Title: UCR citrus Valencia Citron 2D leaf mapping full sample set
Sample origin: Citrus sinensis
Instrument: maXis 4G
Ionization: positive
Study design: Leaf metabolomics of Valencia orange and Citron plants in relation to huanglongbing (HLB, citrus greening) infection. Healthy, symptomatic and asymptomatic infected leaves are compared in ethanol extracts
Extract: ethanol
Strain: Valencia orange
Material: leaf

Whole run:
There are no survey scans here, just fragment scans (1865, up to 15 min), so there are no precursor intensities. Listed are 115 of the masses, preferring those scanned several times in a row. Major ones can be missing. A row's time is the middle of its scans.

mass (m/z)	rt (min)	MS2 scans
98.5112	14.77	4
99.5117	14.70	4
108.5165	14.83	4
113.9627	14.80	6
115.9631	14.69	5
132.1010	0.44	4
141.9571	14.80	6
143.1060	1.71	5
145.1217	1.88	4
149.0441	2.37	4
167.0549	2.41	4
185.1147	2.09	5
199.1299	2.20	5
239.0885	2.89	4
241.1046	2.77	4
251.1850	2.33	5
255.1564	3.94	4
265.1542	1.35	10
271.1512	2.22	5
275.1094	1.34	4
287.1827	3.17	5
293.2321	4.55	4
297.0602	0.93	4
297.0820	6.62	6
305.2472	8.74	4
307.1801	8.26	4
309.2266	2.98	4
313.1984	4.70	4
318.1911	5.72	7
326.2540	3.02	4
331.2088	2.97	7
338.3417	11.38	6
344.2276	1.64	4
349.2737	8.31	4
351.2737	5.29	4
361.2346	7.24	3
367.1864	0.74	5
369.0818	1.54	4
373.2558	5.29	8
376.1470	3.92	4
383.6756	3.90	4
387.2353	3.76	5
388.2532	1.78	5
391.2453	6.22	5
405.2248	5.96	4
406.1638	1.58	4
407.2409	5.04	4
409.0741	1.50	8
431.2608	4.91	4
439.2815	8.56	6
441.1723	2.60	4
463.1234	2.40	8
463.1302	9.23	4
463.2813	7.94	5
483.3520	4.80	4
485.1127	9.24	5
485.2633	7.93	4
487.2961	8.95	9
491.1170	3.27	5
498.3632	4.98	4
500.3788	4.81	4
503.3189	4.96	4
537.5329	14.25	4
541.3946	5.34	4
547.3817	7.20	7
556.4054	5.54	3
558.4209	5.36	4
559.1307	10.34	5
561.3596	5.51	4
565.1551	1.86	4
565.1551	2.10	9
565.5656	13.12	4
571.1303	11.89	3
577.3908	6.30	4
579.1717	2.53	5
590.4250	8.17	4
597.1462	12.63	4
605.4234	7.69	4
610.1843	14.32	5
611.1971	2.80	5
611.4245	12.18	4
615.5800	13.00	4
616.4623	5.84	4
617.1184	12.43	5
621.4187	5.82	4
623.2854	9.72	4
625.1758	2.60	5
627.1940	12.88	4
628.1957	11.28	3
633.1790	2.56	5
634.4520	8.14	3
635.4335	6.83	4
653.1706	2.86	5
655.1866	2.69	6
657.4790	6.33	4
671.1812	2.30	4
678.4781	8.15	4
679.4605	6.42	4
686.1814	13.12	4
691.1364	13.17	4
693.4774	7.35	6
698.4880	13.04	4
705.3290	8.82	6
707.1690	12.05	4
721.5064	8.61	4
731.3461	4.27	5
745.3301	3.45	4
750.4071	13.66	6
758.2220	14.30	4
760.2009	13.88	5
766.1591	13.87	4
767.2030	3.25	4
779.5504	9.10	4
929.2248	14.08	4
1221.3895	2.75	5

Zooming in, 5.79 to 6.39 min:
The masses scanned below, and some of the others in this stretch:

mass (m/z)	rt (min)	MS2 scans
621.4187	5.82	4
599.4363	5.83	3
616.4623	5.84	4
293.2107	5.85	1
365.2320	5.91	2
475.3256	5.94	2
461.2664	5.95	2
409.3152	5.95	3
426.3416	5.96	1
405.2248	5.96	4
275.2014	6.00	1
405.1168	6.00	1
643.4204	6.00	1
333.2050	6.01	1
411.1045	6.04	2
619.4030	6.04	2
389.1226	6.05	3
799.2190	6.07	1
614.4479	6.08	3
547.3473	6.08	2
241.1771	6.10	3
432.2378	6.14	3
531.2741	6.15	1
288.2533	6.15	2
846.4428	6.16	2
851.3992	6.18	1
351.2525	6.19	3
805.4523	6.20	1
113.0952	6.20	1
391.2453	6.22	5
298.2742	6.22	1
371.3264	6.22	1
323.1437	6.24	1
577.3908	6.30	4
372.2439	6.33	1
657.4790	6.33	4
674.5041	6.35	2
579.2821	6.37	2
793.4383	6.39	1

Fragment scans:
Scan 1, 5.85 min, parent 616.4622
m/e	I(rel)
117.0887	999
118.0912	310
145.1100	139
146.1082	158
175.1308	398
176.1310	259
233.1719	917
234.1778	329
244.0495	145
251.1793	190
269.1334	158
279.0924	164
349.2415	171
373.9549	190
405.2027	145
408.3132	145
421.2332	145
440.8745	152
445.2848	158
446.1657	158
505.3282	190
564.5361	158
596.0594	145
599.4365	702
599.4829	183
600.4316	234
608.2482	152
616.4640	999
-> Best ion formula, uncertain: C30H66NO11+. Some main peaks are unassigned, so the spectrum may be mixed.

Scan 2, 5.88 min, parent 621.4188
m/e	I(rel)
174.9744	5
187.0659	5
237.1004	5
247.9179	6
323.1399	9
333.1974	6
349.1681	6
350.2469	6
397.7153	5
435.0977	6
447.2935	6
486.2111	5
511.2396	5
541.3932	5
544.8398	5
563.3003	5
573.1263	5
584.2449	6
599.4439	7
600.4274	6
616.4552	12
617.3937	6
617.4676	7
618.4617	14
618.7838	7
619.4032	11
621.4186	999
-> Ion formula C30H62NaO11+; adduct and structure open. Another ion of the same compound would help confirm this.

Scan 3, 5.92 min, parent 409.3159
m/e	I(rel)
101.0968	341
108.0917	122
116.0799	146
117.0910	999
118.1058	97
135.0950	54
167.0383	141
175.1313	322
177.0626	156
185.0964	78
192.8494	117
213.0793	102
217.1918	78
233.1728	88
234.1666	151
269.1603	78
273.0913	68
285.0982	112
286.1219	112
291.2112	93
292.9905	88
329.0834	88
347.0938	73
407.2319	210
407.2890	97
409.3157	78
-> C21H45O7+; most likely C21H44O7 as [M+H]+. No structure assigned. Confidence 0.76.
Possible structures for C21H44O7 [M+H]+ (probability):
  CC(O)COC(C)COC(C)COC(C)COC(C)COC(C)COC(C)C (in silico) (11%)
  COCCOC(C)COC(C)COC(C)COC(C)COC(C)COC(C)C (6%)
  other (83%)
Annotated peaks:
  409.3157 C21H45O7+ (precursor)
  269.1603 C11H25O7+
  233.1728 C12H25O4+
  175.1313 C9H19O3+
  117.0910 C6H13O2+
  101.0968 C6H13O+

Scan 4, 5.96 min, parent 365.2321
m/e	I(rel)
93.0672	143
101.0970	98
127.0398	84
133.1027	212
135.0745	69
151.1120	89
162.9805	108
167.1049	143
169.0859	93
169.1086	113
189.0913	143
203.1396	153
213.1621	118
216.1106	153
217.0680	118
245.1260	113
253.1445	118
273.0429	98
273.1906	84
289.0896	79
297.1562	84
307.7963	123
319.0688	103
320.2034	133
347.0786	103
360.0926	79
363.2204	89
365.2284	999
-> Best ion formula, uncertain: C21H33O5+. This scan alone may not settle the call. Some main peaks are unassigned, so the spectrum may be mixed.

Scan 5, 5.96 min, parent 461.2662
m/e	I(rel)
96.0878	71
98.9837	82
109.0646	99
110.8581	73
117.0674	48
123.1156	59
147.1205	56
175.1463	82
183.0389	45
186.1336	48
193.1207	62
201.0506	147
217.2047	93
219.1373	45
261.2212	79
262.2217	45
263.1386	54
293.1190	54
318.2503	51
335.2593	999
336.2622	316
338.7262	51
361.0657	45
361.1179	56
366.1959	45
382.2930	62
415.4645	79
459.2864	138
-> C23H42O7P+; most likely C23H41O7P as [M+H]+. No structure assigned. Confidence 0.70. Likely class: Glycerophospholipids.
Annotated peaks:
  335.2593 C21H35O3+
  263.1386 C12H24O4P+
  261.2212 C18H29O+
  219.1373 C14H19O2+
  201.0506 C5H14O6P+
  193.1207 C12H17O2+
  175.1463 C13H19+
  123.1156 C9H15+
  109.0646 C7H9O+
  98.9837 H4O4P+

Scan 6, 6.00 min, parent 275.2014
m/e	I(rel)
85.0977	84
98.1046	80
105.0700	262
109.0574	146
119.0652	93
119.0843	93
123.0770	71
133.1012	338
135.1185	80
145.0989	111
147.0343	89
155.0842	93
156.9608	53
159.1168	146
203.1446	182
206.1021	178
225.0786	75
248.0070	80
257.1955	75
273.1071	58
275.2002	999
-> Best ion formula, uncertain: C18H27O2+.

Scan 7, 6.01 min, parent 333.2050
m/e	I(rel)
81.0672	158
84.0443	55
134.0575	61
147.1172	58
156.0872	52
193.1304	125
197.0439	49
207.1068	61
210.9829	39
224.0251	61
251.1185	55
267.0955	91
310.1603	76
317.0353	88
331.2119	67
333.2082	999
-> Low-mass fragments fit 147.1172 C11H15+, 84.0443 C4H6NO+. Possible markers: 84.0443 (glutamate or glutamine fragment).

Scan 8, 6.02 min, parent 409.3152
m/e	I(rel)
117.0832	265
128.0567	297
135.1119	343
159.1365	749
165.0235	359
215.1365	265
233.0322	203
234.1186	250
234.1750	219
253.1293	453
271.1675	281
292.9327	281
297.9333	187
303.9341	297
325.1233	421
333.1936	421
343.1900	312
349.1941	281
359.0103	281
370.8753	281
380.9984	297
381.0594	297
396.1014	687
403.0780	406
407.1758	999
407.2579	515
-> Best ion formula, uncertain: C21H45O7+. This scan alone may not settle the call. Some main peaks are unassigned, so the spectrum may be mixed.

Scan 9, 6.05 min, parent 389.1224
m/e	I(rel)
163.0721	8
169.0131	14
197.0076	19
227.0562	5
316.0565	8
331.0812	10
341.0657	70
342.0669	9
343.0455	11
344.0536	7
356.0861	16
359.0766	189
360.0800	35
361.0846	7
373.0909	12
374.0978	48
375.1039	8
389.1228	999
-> Putatively 5-Demethylnobiletin (C20H20O8, [M+H]+): COc1ccc(-c2cc(=O)c3c(O)c(OC)c(OC)c(OC)c3o2)cc1OC. (Phenylpropanoids and polyketides / Flavonoids).
Annotated peaks:
  389.1228 C20H21O8+ (precursor)
  373.0909 C19H17O8+ loss of CH4
  359.0766 C18H15O8+ loss of C2H6
  341.0657 C18H13O7+
  331.0812 C17H15O7+ loss of C3H6O
  227.0562 C10H11O6+
  197.0076 C8H5O6+
  169.0131 C7H5O5+

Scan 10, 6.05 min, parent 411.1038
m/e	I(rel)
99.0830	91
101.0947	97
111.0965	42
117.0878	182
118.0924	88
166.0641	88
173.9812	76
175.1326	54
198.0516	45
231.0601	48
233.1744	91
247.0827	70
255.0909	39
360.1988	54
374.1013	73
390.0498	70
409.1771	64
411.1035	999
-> Appears at about the same time as scan 9, and the two masses fit one molecule, C20H20O8, as [M+H]+ there and [M+Na]+ here. So this ion is probably C20H20NaO8+.

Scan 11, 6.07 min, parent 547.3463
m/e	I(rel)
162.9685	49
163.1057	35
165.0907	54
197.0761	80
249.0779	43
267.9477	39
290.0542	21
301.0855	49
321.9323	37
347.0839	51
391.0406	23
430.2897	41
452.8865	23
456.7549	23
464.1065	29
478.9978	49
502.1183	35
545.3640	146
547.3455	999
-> Ion formula C26H52NaO10+; adduct and structure open. Another ion of the same compound would help confirm this.

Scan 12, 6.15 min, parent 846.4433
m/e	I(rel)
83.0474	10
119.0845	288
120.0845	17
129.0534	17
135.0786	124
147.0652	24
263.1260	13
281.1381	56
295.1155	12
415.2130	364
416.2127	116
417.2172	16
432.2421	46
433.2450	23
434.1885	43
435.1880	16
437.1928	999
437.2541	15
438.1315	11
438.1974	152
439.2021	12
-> [2M+NH4]+ of C24H30O6; a weak lead is Dimethyldibenzylidene sorbitol, Cc1ccc(C2OC3COC(c4ccc(C)c(C)c4)OC3C(C(O)CO)O2)cc1C or something close to it. Another ion of the same compound would help confirm this. Confidence 0.66.
Annotated peaks:
  437.1928 C26H29O6+
  434.1885 C33H24N+
  432.2421 C17H38NO11+
  416.2127 C16H34NO11+
  281.1381 C15H21O5+
  119.0845 C9H11+

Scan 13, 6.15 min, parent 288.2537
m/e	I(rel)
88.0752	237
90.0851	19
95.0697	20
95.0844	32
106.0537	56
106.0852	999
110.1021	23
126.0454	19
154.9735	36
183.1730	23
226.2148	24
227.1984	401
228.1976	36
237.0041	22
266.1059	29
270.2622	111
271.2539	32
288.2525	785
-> Lauryl diethanolamide, CCCCCCCCCCCC(=O)N(CCO)CCO or a close isomer (C16H33NO3, [M+H]+). Confidence 0.96. Likely class: Fatty Acyls.
Possible structures for C16H33NO3 [M+H]+ (probability):
  Lauryl diethanolamide, CCCCCCCCCCCC(=O)N(CCO)CCO (15%)
  other (85%)
Annotated peaks:
  288.2525 C16H34NO3+ (precursor)
  227.1984 C14H27O2+ loss of C2H7NO
  106.0852 C4H12NO2+
  88.0752 C4H10NO+

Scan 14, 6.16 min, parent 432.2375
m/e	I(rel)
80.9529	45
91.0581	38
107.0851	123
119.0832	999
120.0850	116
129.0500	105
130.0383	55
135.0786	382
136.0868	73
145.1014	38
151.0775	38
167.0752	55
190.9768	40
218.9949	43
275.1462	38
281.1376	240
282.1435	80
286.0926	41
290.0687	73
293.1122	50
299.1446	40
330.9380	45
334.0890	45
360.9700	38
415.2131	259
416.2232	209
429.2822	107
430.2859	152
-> Best ion formula, uncertain: C23H31N5NaO2+. Confidence 0.57.
Annotated peaks:
  286.0926 C16H13N3NaO+
  136.0868 C7H10N3+
  107.0851 C8H11+

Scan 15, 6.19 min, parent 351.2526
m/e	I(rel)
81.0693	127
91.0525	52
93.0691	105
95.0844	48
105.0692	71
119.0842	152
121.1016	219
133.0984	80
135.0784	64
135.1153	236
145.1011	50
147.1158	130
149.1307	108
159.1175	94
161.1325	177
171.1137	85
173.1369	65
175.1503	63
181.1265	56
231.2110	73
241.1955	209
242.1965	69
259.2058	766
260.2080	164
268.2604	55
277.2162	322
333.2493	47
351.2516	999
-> C21H35O4+; most likely C21H34O4 as [M+H]+. No structure assigned. Confidence 0.82.
Annotated peaks:
  351.2516 C21H35O4+ (precursor)
  277.2162 C18H29O2+ loss of C3H6O2
  259.2058 C18H27O+ loss of C3H8O3
  241.1955 C18H25+
  231.2110 C17H27+
  161.1325 C12H17+
  159.1175 C12H15+
  149.1307 C11H17+
  147.1158 C11H15+
  145.1011 C11H13+
  135.1153 C10H15+
  121.1016 C9H13+
  119.0842 C9H11+
  105.0692 C8H9+
  95.0844 C7H11+
  93.0691 C7H9+
  81.0693 C6H9+

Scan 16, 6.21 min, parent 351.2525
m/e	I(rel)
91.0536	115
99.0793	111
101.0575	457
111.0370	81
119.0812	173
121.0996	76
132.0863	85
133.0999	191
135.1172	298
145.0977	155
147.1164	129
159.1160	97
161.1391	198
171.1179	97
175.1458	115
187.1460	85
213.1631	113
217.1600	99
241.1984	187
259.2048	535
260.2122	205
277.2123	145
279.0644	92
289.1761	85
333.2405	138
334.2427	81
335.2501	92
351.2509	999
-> Ion formula C21H35O4+; adduct and structure open.

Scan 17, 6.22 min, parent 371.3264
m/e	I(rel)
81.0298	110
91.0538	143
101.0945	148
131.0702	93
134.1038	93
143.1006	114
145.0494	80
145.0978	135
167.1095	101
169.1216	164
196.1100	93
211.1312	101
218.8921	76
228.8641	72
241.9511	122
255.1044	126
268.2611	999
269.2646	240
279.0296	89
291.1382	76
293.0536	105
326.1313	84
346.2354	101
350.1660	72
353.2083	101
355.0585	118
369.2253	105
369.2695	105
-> Best ion formula, uncertain: C21H43N2O3+. Confidence 0.57.
Annotated peaks:
  268.2611 C17H34NO+
  169.1216 C10H17O2+
  145.0978 C6H13N2O2+
  131.0702 C6H11O3+
  101.0945 C6H13O+
  91.0538 C7H7+

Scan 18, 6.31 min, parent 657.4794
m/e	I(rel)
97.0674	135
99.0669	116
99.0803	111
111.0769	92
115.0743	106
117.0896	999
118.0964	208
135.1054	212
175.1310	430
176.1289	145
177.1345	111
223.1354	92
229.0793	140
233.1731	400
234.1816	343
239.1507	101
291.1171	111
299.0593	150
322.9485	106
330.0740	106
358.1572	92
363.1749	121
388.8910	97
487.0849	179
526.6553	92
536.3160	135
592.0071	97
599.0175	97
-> Likely PPG (11), CC(O)COC(C)COC(C)COC(C)COC(C)COC(C)COC(C)COC(C)COC(C)COC(C)COC(C)CO (C33H68O12, [M+H]+). Confidence 0.83. Likely class: Organooxygen compounds.
Possible structures for C33H68O12 [M+H]+ (probability):
  PPG (11), CC(O)COC(C)COC(C)COC(C)COC(C)COC(C)COC(C)COC(C)COC(C)COC(C)COC(C)CO (83%)
  other (17%)
Annotated peaks:
  233.1731 C12H25O4+
  175.1310 C9H19O3+
  117.0896 C6H13O2+
  115.0743 C6H11O2+
  99.0803 C6H11O+

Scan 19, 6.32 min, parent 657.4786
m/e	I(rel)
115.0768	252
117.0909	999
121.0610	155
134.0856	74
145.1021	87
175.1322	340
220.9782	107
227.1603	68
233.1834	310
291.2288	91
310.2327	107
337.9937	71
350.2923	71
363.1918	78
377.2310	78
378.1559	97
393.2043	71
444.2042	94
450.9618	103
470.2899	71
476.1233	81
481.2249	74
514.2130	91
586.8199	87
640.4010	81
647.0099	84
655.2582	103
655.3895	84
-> Likely PPG (11), CC(O)COC(C)COC(C)COC(C)COC(C)COC(C)COC(C)COC(C)COC(C)COC(C)COC(C)CO (C33H68O12, [M+H]+). This scan alone may not settle the call. Confidence 0.79.
Possible structures for C33H68O12 [M+H]+ (probability):
  PPG (11), CC(O)COC(C)COC(C)COC(C)COC(C)COC(C)COC(C)COC(C)COC(C)COC(C)COC(C)CO (79%)
  other (21%)
Annotated peaks:
  291.2288 C19H31O2+
  175.1322 C9H19O3+
  117.0909 C6H13O2+

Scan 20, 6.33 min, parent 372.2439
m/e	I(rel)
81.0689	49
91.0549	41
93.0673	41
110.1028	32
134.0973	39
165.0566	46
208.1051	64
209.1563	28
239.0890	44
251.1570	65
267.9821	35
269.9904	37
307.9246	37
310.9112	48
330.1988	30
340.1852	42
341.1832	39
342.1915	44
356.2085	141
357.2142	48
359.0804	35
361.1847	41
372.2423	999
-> Best ion formula, uncertain: C25H30N3+.

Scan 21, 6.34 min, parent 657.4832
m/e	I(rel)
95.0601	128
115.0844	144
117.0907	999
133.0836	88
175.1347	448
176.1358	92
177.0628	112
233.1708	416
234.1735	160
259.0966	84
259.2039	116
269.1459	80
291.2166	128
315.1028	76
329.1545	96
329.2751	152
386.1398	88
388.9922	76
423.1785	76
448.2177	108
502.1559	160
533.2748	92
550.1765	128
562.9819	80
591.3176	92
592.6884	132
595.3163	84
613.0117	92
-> Ion formula C33H69O12+; adduct and structure open. This scan alone may not settle the call. Some main peaks are unassigned, so the spectrum may be mixed.

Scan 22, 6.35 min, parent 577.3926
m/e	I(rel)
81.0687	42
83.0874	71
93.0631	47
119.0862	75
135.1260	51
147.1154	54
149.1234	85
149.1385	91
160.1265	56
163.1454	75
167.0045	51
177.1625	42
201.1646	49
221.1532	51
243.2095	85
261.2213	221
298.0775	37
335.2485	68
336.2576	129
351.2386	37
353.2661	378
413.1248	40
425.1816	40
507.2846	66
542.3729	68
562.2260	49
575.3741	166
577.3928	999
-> Low-mass fragments fit 149.1385 C5H17N4O+, 119.0862 C9H11+.

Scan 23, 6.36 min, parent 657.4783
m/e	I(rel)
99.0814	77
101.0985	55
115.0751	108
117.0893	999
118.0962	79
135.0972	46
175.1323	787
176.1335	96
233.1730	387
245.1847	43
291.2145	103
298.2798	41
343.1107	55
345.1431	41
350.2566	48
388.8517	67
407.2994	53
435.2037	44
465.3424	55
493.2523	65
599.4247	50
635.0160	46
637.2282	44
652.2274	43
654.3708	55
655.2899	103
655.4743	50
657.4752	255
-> Likely PPG (11), CC(O)COC(C)COC(C)COC(C)COC(C)COC(C)COC(C)COC(C)COC(C)COC(C)COC(C)CO (C33H68O12, [M+H]+). Confidence 0.76. Likely class: Organooxygen compounds.
Possible structures for C33H68O12 [M+H]+ (probability):
  PPG (11), CC(O)COC(C)COC(C)COC(C)COC(C)COC(C)COC(C)COC(C)COC(C)COC(C)COC(C)CO (76%)
  other (24%)
Annotated peaks:
  657.4752 C33H69O12+ (precursor)
  465.3424 C24H49O8+
  407.2994 C21H43O7+
  291.2145 C15H31O5+
  233.1730 C12H25O4+
  175.1323 C9H19O3+
  117.0893 C6H13O2+
  115.0751 C6H11O2+
  99.0814 C6H11O+

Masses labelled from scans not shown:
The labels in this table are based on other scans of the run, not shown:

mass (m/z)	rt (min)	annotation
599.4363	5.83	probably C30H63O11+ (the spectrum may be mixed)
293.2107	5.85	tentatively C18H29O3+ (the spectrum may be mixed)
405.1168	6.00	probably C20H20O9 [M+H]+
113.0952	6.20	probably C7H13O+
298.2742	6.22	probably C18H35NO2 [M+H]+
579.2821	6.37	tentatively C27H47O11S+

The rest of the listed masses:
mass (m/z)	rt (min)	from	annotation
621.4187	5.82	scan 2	probably C30H62NaO11+
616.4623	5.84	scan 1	tentatively C30H66NO11+ (the spectrum may be mixed)
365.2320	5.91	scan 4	tentatively C21H33O5+ (the spectrum may be mixed)
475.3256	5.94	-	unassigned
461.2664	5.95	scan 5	probably C23H41O7P [M+H]+
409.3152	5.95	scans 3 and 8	probably C21H44O7 [M+H]+
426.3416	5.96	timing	probably [M+NH4]+ of the molecule that gives 409.3152 (C21H44O7)
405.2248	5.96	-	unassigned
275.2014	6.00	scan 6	tentatively C18H27O2+
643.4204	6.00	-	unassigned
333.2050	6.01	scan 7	unassigned
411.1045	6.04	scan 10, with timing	probably [M+Na]+ of the molecule that gives 389.1226 (putatively 5-Demethylnobiletin)
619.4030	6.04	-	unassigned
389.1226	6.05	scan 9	putatively 5-Demethylnobiletin, C20H20O8 [M+H]+
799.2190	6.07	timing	probably [2M+Na]+ of the molecule that gives 389.1226 (putatively 5-Demethylnobiletin)
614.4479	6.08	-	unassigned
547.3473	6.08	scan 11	probably C26H52NaO10+
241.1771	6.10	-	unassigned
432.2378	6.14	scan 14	tentatively C23H31N5NaO2+
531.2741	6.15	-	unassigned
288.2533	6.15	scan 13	Lauryl diethanolamide or an isomer, C16H33NO3 [M+H]+, usually a lab contaminant
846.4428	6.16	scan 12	tentatively Dimethyldibenzylidene sorbitol or an isomer, C24H30O6 [2M+NH4]+
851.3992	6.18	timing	probably [2M+Na]+ of the molecule that gives 846.4428 (tentatively Dimethyldibenzylidene sorbitol or an isomer)
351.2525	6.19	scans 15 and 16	probably C21H34O4 [M+H]+
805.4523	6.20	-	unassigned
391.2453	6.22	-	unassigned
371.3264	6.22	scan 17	tentatively C21H43N2O3+
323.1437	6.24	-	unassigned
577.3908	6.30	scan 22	unassigned
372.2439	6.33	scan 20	tentatively C25H30N3+
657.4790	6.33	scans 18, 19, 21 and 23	likely PPG (11), C33H68O12 [M+H]+, usually a lab contaminant
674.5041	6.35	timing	probably [M+NH4]+ of the molecule that gives 657.4790 (likely PPG (11)), usually a lab contaminant
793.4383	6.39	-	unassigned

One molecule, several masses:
- At 5.95 min, 2 masses probably come from one molecule, C21H44O7: 409.3152 [M+H]+ and 426.3416 [M+NH4]+.
- At 6.05 min, 3 masses probably come from one molecule, putatively 5-Demethylnobiletin (C20H20O8): 389.1226 [M+H]+, 411.1045 [M+Na]+ and 799.2190 [2M+Na]+.
- At 6.16 min, 2 masses probably come from one molecule, tentatively Dimethyldibenzylidene sorbitol or an isomer (C24H30O6): 846.4428 [2M+NH4]+ and 851.3992 [2M+Na]+.
- At 6.33 min, 2 masses probably come from one molecule, likely PPG (11) (C33H68O12), usually a lab contaminant: 657.4790 [M+H]+ and 674.5041 [M+NH4]+.